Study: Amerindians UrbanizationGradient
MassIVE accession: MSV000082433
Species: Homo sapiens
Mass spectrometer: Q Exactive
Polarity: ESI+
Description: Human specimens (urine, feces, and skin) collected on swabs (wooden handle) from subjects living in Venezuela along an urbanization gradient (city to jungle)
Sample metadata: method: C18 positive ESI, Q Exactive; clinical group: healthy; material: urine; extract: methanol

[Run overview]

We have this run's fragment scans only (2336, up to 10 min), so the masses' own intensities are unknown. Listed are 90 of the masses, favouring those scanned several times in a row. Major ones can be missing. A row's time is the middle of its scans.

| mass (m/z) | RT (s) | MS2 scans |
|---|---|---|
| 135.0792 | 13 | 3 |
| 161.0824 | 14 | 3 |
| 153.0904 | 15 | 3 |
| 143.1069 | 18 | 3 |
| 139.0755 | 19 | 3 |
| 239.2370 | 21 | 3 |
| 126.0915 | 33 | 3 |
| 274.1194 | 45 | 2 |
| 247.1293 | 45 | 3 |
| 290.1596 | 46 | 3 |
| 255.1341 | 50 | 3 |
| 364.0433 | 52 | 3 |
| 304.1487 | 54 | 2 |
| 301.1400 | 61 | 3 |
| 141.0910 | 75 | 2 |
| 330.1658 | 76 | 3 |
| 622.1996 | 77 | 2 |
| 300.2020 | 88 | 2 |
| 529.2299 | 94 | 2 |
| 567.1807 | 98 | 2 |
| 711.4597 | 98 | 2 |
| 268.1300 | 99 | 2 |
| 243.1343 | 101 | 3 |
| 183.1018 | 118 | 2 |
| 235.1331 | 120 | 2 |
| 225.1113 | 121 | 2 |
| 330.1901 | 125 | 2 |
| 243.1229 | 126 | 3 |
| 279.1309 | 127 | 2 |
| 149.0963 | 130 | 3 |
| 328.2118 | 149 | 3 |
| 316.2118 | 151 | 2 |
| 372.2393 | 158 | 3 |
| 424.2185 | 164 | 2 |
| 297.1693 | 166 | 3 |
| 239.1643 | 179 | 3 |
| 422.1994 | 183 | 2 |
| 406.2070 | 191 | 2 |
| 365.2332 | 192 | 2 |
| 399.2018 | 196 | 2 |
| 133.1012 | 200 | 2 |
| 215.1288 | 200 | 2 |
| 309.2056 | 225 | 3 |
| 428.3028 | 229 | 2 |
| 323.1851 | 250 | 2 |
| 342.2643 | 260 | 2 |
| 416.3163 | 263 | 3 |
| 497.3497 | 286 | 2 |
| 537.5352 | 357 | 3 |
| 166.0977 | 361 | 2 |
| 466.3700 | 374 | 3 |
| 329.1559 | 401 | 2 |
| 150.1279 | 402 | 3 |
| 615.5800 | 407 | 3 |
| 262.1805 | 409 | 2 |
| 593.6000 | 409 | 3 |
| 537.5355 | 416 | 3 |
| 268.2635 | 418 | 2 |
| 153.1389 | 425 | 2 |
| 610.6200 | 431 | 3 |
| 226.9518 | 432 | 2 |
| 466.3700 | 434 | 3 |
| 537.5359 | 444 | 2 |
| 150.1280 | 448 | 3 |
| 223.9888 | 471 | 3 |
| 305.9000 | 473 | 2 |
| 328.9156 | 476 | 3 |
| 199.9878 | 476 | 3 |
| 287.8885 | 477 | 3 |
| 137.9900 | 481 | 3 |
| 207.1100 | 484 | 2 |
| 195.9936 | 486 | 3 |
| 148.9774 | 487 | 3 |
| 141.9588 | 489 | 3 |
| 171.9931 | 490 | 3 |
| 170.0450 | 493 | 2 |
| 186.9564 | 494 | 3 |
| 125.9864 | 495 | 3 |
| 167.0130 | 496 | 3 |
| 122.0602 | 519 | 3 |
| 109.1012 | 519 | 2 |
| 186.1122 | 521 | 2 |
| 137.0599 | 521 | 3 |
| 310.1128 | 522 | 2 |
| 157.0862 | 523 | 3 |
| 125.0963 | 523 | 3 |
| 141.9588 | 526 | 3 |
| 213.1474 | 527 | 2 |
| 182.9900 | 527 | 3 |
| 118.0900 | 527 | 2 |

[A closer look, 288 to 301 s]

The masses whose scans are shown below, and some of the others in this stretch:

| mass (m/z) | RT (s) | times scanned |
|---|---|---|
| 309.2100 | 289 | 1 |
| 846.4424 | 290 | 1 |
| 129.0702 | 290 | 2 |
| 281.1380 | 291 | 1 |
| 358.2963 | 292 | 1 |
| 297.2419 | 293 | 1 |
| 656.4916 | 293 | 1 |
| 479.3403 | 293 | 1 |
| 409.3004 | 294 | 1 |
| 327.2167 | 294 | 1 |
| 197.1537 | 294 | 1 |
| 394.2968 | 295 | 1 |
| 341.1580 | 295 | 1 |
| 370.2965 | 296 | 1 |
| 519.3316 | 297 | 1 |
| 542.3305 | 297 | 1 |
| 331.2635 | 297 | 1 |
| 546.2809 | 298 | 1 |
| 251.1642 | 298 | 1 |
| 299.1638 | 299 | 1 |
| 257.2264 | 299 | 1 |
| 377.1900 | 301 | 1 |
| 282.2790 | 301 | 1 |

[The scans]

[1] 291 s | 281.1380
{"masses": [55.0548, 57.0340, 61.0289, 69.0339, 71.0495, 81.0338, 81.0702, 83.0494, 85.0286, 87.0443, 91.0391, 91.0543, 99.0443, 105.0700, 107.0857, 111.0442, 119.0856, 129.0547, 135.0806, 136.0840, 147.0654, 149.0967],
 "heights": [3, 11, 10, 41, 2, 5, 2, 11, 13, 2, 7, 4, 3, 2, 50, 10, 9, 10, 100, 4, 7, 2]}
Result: Composition C15H21O5+; not identified further.
Possible structures for C15H22O6 [M+H-H2O]+ (probability): 27% Cc1ccc(C2OC(CO)C(O)C(C(O)CO)O2)cc1C | 9% Cc1ccc(C2OCC(O)C(C(O)C(O)CO)O2)cc1C | 7% Cc1ccc(C2OCC(O)C(C(O)C(O)CO)O2)c(C)c1 | 57% something else

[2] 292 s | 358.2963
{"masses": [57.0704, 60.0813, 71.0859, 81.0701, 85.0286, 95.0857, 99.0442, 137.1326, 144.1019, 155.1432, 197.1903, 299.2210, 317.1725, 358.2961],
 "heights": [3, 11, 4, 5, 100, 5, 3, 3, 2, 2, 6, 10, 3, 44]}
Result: [M+H]+ of CAR 13:0, C20H39NO4 (rule-based lipid annotation).

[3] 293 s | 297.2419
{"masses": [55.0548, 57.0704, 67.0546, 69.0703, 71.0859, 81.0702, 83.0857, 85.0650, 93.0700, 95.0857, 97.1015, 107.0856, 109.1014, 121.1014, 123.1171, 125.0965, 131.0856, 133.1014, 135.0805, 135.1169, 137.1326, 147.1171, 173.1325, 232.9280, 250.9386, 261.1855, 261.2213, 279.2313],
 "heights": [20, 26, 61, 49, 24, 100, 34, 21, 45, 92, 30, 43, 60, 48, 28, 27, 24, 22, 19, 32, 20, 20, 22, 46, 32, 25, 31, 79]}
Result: Composition C18H33O3+; not identified further.

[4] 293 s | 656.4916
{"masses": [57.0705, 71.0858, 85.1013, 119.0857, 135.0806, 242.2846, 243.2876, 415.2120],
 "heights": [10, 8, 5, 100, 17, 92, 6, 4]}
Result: Ranked ion formulas (unconfirmed): C37H70NO6S+, score 0.34; C40H66NO6+, score 0.18. Low-mass fragments fit 119.0857 C9H11+, 71.0858 C5H11+, 57.0705 C4H9+.

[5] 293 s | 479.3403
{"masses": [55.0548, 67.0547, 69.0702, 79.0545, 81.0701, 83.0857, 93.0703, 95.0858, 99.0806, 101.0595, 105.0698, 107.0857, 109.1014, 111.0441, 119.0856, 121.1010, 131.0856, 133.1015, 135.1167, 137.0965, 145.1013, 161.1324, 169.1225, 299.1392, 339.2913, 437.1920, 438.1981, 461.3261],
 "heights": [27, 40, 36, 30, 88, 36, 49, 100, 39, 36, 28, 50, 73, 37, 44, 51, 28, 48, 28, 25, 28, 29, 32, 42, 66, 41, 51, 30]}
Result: Ranked ion formulas (unconfirmed): C25H51O6S+, score 0.35. Low-mass fragments fit 121.1010 C9H13+, 109.1014 C8H13+, 107.0857 C8H11+, 95.0858 C7H11+, 81.0701 C6H9+.

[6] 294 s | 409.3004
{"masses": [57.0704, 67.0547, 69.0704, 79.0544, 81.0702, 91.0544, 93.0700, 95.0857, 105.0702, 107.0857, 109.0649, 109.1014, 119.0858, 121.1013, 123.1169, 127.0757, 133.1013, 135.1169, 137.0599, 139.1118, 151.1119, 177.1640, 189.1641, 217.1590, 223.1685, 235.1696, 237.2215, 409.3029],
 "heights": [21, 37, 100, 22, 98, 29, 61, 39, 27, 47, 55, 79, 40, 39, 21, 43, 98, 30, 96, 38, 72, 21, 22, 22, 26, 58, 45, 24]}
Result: Low-mass fragments fit 133.1013 C10H13+, 109.1014 C8H13+, 93.0700 C7H9+, 81.0702 C6H9+, 69.0704 C5H9+.

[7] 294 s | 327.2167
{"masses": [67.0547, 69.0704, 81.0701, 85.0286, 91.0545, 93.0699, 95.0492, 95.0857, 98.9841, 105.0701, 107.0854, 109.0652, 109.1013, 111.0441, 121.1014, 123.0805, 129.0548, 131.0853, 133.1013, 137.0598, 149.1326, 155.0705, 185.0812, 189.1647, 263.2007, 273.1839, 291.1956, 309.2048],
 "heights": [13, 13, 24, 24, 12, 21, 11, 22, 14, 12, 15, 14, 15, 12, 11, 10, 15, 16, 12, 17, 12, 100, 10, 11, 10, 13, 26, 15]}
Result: Composition C18H31O5+; not identified further.

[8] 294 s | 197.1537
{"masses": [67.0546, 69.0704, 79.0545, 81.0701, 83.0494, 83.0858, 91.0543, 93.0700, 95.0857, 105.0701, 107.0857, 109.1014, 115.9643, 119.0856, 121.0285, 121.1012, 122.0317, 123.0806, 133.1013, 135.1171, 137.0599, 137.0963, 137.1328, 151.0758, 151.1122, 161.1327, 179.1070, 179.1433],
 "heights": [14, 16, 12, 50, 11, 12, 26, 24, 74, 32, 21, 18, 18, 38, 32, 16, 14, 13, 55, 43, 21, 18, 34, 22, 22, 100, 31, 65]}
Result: Composition C12H21O2+; not identified further.

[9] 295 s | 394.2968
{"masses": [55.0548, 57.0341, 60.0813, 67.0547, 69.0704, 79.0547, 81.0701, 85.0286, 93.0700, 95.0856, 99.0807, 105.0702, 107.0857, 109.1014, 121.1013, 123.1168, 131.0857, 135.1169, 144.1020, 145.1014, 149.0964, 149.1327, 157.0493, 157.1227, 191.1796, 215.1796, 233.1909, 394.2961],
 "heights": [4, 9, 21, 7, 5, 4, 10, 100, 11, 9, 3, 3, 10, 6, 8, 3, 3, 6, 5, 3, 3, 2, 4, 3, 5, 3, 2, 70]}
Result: Composition C23H40NO4+; not identified further. Class: Fatty Acyls.

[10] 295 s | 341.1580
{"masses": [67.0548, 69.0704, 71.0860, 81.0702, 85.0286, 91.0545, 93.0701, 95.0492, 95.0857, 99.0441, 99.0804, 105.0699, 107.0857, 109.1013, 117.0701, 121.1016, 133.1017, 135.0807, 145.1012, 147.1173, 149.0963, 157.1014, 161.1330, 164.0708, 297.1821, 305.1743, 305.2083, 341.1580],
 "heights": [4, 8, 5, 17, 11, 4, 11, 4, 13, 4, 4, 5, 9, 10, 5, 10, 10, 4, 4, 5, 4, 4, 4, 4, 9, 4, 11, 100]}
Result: Likely formula C15H26O7 ([M+Na]+, ion C15H26NaO7+). Another ion of the same compound would help confirm this.

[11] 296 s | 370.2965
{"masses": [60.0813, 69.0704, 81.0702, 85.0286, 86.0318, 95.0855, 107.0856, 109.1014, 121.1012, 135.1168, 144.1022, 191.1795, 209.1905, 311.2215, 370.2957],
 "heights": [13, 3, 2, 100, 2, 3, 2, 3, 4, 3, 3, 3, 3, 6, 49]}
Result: [M+H]+ of CAR 14:1, C21H39NO4 (rule-based lipid annotation).

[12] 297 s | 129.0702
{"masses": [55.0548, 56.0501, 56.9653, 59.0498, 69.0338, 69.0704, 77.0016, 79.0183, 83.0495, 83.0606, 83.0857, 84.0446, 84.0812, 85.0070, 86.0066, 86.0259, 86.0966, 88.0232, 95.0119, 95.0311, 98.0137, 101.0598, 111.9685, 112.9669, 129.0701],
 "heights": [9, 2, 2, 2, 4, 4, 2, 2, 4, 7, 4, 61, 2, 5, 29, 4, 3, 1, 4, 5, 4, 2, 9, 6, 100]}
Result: Best ion formula, uncertain: C10H9+.

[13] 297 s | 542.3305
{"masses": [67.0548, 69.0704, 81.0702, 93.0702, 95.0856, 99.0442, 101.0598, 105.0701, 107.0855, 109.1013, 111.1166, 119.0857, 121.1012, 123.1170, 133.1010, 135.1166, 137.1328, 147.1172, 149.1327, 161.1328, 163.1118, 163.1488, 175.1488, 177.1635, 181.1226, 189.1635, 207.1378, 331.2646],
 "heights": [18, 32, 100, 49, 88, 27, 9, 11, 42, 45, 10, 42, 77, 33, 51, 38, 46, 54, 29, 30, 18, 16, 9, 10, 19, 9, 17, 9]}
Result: Ranked ion formulas (unconfirmed): C28H48NO9+, score 0.30; C32H48NO4S+, score 0.10. Low-mass fragments fit 147.1172 C11H15+, 133.1010 C10H13+, 121.1012 C9H13+, 95.0856 C7H11+, 81.0702 C6H9+.

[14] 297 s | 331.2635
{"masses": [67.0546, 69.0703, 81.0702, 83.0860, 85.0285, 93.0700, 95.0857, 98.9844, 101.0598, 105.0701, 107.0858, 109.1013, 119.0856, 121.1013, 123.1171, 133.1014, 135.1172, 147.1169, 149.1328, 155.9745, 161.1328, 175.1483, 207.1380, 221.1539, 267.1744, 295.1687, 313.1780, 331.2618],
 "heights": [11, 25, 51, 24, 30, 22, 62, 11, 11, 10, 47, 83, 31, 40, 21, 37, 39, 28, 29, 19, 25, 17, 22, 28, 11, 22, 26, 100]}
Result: Tentatively the lipid FA 22:4;O (C22H36O3, [M+H-H2O]+).

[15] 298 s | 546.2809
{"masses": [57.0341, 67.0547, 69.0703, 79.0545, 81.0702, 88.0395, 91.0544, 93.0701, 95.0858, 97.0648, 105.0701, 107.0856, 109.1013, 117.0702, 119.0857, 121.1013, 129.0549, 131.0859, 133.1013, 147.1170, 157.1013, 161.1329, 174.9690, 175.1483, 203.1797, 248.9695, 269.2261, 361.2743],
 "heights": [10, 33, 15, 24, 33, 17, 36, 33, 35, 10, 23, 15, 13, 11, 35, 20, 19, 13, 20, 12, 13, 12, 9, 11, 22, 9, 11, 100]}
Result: Tentatively the lipid LPS 20:4 (C26H44NO9P, [M+H]+).

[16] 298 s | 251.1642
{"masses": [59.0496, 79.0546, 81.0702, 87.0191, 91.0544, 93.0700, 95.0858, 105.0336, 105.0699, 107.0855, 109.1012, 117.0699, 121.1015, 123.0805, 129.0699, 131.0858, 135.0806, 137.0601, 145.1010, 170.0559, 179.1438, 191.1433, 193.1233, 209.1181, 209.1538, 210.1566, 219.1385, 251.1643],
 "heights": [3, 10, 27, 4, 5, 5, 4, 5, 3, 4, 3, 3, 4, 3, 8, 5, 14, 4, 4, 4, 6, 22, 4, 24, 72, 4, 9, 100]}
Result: Likely formula C15H22O3 ([M+H]+, ion C15H23O3+).

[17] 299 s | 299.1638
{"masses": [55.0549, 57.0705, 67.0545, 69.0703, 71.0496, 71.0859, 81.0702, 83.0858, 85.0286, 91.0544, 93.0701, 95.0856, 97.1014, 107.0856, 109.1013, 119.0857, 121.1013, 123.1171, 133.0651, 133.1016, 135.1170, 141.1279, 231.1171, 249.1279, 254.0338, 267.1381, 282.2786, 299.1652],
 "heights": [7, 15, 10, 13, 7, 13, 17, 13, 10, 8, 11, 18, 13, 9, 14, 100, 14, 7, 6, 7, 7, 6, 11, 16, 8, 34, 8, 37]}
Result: Ranked ion formulas (unconfirmed): C19H23O3+, score 0.78. Losses from the precursor: CH4O to 267.1381. Low-mass fragments fit 119.0857 C9H11+, 109.1013 C8H13+, 95.0856 C7H11+, 81.0702 C6H9+, 57.0705 C4H9+.

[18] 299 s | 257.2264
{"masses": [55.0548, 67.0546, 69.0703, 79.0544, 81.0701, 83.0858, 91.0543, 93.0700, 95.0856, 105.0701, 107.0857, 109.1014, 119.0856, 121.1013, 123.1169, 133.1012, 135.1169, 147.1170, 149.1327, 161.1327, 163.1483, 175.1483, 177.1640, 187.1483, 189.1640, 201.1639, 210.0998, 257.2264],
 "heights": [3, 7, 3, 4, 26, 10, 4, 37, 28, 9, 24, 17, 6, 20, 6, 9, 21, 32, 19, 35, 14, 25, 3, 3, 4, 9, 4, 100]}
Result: Composition C19H29+; not identified further. Class: Steroids and steroid derivatives.
Possible structures (probability): 8% Androstane-3,17-diol, CC12CCC3C(CCC4CC(O)CCC43C)C1CCC2O as [M+H-2H2O]+ | 8% CC12CCCC1C1CC=C3CC(O)CCC3(C)C1CC2 as [M+H-H2O]+ | 8% CC12CCCC=C1CCC1C2CCC2(C)C(O)CCC12 as [M+H-H2O]+ | 76% something else

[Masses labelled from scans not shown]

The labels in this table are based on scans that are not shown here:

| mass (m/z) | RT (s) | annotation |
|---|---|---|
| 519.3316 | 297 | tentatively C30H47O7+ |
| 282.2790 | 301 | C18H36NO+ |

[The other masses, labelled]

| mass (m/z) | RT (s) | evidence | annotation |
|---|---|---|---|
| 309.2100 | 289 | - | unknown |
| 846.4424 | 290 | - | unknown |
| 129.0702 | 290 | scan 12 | tentatively C10H9+ |
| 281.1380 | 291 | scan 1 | C15H21O5+ |
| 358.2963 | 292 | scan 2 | CAR 13:0, C20H39NO4 [M+H]+ |
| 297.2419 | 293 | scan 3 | C18H33O3+ |
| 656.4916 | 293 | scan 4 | unknown |
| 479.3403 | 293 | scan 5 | unknown |
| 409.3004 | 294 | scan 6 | unknown |
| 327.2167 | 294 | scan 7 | C18H31O5+ |
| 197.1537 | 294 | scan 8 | C12H21O2+ |
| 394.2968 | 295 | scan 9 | C23H40NO4+ |
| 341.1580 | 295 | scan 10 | probably C15H26O7 [M+Na]+ |
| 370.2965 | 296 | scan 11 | CAR 14:1, C21H39NO4 [M+H]+ |
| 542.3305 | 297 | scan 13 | unknown |
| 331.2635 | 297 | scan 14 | tentatively FA 22:4;O, C22H36O3 [M+H-H2O]+ |
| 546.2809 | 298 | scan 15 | tentatively LPS 20:4, C26H44NO9P [M+H]+ |
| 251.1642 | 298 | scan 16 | probably C15H22O3 [M+H]+ |
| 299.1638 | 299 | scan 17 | unknown |
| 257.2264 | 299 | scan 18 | C19H29+ |
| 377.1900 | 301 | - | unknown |